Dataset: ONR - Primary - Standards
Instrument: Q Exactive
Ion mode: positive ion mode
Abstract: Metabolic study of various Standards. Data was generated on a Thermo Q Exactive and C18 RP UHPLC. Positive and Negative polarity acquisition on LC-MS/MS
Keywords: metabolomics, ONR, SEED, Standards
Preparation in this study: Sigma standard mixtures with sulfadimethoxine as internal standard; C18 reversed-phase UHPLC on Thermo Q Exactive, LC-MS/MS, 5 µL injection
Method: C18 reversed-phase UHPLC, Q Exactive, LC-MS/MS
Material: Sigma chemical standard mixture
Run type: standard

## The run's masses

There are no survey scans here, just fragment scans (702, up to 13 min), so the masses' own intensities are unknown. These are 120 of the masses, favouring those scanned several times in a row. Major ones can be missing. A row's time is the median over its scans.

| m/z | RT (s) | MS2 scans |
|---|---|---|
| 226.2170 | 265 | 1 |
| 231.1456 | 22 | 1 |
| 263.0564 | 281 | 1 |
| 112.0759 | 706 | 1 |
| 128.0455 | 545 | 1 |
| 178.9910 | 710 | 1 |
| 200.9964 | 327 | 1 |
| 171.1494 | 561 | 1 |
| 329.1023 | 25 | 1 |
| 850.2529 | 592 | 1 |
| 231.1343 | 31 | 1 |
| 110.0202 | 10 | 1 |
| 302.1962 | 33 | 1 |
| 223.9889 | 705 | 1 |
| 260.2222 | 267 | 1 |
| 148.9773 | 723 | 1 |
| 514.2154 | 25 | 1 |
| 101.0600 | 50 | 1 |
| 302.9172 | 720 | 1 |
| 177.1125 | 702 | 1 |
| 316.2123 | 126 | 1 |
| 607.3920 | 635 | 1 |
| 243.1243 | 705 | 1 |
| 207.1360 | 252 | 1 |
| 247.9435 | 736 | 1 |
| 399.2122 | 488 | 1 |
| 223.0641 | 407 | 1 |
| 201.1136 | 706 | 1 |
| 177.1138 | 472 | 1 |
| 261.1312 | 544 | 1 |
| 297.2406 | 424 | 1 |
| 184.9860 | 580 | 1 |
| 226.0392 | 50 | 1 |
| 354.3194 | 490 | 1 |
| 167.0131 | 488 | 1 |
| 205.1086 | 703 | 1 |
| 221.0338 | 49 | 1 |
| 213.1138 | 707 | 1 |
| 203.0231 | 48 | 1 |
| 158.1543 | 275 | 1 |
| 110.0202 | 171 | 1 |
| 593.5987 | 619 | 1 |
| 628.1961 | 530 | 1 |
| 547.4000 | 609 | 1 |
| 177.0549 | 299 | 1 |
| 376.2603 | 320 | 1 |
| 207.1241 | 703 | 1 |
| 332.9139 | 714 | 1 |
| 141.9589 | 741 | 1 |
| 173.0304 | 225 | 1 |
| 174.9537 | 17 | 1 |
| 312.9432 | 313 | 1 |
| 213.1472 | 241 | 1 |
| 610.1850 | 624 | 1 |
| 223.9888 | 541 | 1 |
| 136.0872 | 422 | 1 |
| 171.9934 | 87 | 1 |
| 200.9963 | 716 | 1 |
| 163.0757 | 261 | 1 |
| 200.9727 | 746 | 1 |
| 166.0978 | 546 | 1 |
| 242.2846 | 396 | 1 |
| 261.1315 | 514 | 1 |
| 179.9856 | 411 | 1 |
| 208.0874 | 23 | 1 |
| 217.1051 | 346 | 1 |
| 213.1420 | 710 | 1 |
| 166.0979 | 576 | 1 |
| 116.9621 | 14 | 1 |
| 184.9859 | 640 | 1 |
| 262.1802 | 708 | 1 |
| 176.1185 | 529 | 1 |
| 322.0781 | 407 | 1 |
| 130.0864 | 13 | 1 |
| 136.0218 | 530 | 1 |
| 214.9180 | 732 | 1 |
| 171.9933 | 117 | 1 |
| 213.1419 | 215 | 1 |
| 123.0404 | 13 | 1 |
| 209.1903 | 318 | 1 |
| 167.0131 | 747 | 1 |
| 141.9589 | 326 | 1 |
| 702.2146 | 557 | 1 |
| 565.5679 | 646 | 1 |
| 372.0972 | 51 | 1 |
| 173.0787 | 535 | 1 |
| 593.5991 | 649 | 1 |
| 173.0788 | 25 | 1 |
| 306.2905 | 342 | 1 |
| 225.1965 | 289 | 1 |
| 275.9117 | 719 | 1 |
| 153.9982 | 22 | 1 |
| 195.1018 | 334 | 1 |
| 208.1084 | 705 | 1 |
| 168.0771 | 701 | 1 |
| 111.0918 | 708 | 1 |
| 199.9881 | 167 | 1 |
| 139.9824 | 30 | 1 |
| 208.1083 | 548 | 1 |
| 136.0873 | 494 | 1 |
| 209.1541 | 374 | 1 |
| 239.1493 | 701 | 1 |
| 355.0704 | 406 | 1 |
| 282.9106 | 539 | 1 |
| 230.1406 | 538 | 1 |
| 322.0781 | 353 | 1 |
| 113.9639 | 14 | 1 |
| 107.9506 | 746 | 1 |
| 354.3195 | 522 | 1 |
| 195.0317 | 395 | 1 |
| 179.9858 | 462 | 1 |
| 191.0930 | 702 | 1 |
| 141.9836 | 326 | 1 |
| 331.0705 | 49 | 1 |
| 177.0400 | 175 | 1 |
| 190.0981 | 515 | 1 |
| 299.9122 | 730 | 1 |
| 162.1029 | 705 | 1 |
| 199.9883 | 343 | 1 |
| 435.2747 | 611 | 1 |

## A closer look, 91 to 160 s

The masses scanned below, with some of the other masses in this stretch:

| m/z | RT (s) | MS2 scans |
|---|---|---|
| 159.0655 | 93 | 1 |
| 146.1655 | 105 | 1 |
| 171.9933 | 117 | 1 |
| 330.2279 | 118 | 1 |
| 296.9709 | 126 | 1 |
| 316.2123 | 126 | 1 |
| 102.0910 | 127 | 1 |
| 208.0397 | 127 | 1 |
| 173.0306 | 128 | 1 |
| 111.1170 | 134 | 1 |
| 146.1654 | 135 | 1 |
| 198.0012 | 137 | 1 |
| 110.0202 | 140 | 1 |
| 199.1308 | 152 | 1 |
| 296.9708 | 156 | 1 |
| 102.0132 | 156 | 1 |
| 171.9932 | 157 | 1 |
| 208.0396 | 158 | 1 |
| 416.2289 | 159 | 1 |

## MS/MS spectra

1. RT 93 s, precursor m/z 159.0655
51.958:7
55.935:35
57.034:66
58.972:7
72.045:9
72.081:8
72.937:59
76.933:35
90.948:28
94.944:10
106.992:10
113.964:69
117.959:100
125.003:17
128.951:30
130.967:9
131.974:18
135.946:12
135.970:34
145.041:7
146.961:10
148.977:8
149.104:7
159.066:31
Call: Tentative composition C7H11O4+. This spectrum alone may not be enough to confirm it. Some main peaks are unassigned, so the spectrum may be mixed.

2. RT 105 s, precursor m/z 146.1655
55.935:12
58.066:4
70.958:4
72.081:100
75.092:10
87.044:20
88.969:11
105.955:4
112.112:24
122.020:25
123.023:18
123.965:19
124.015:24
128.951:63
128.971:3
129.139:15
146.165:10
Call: [M+H]+ of C7H19N3; probably spermidine, NCCCCNCCCN or a near isomer. Some main peaks are unassigned, so the spectrum may be mixed.

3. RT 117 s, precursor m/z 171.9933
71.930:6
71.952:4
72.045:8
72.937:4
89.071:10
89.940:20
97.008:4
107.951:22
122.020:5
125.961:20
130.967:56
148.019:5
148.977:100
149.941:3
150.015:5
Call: Reads as inorganic or metal-containing ion. (p = 0.80)

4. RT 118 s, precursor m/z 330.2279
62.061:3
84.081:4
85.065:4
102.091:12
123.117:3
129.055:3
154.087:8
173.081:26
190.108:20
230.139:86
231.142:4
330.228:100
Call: C17H32NO5+; most likely C17H31NO5 as [M+H]+. No structure assigned. (p = 0.77).
Peak assignments: m/z 330.228 C17H32NO5+ precursor; m/z 230.139 C11H20NO4+; m/z 190.108 C8H16NO4+; m/z 173.081 C8H13O4+; m/z 154.087 C8H12NO2+; m/z 102.091 C5H12NO+; m/z 85.065 C5H9O+; m/z 84.081 C5H10N+
Structure candidates for C17H31NO5 [M+H]+, most likely first: 15% CCOC(=O)CCC(=O)OCCN1C(C)(C)CC(O)CC1(C)C (in silico); 9% CCOC(=O)CCC(=O)OC(C)N1C(C)(C)CC(O)CC1(C)C; 76% not listed

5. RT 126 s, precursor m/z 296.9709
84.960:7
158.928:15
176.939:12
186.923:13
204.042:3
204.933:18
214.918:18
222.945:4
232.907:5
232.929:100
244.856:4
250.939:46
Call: Reads as inorganic or metal-containing ion. (p = 0.80)

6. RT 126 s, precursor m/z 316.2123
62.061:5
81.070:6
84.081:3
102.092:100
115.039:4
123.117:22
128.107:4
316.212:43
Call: C16H30NO5+; most likely C16H29NO5 as [M+H]+. No structure assigned. (p = 0.92). Class: Fatty Acyls.
Peak assignments: m/z 316.212 C16H30NO5+ precursor; m/z 123.117 C9H15+; m/z 102.092 C5H12NO+; m/z 81.070 C6H9+; m/z 62.061 C2H8NO+
Structure candidates for C16H29NO5 [M+H]+, most likely first: 11% COC(=O)CCC(=O)OCCN1C(C)(C)CC(O)CC1(C)C; 3% CC1(C)CC(OC(=O)CCCC(=O)O)CC(C)(C)N1CCO (in silico); 3% COC(=O)CCC(=O)OC1CC(C)(C)N(CCO)C(C)(C)C1 (in silico); 83% not listed

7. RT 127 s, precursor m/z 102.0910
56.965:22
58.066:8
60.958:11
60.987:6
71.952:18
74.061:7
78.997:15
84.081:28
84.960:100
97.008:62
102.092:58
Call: Composition C5H12NO+; not identified further. Some main peaks are unassigned, so the spectrum may be mixed.

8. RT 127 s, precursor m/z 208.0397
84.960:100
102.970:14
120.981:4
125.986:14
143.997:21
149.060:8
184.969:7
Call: Reads as calcium adduct ion (CaC7H10N3O2+). (p = 0.80)

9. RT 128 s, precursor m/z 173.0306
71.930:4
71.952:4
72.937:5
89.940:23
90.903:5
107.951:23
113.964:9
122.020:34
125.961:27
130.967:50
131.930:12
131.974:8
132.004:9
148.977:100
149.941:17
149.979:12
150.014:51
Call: Reads as inorganic or metal-containing ion. (p = 0.80)

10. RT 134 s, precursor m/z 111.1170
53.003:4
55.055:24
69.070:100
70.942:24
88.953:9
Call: Composition C8H15+; not identified further. (p = 1.00).
Peak assignments: m/z 69.070 C5H9+; m/z 55.055 C4H7+

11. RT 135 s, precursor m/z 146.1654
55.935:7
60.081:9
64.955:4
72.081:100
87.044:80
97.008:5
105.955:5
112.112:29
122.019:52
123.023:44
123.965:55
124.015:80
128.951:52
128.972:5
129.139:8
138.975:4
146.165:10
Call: Tentatively spermidine, NCCCCNCCCN or a related isomer (C7H19N3, [M+H]+). Some main peaks are unassigned, so the spectrum may be mixed.

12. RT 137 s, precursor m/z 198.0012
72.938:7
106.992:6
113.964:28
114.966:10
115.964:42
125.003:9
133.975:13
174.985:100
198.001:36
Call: Reads as inorganic or metal-containing ion. (p = 0.80)

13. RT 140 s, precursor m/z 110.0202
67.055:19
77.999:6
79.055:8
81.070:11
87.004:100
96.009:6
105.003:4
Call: Formula: undetermined. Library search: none.

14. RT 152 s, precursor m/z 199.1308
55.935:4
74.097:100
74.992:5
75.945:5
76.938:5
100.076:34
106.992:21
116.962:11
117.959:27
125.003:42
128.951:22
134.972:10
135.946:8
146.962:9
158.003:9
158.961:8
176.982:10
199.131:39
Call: Formula: undetermined. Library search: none.

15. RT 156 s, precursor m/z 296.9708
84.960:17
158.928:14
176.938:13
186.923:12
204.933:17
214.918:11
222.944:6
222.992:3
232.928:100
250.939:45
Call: Reads as inorganic or metal-containing ion. (p = 0.80)

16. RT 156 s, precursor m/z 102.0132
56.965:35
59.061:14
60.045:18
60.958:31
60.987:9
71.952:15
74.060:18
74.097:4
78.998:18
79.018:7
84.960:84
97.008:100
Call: Reads as inorganic or metal-containing ion. (p = 0.80)

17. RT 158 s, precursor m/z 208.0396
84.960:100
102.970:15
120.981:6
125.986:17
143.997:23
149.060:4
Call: Reads as calcium adduct ion (CaC7H10N3O2+). (p = 0.80)

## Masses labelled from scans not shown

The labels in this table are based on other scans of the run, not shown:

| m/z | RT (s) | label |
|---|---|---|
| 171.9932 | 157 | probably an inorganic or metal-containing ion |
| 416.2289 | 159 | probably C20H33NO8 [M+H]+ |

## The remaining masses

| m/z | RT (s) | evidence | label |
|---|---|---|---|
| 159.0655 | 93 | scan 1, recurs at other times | tentatively C7H11O4+ (the spectrum may be mixed) (perhaps background, or a peak's tail) |
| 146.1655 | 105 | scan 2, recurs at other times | likely spermidine or an isomer, C7H19N3 [M+H]+ (the spectrum may be mixed) (perhaps background, or a peak's tail) |
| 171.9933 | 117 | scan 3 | probably an inorganic or metal-containing ion |
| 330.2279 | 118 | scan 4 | probably C17H31NO5 [M+H]+ |
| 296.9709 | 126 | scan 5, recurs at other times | probably an inorganic or metal-containing ion (perhaps background, or a peak's tail) |
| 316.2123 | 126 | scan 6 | probably C16H29NO5 [M+H]+ |
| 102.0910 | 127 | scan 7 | probably C5H12NO+ (the spectrum may be mixed) |
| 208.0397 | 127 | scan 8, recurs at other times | probably a calcium adduct ion (perhaps background, or a peak's tail) |
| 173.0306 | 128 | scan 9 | probably an inorganic or metal-containing ion |
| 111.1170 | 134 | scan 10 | C8H15+ |
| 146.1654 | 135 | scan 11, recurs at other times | tentatively spermidine or an isomer, C7H19N3 [M+H]+ (the spectrum may be mixed) (perhaps background, or a peak's tail) |
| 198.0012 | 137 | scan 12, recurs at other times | probably an inorganic or metal-containing ion (perhaps background, or a peak's tail) |
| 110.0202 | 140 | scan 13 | unknown |
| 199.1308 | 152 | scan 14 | unknown |
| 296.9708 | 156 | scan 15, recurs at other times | probably an inorganic or metal-containing ion (perhaps background, or a peak's tail) |
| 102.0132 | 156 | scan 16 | probably an inorganic or metal-containing ion |
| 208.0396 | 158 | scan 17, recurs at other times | probably a calcium adduct ion (perhaps background, or a peak's tail) |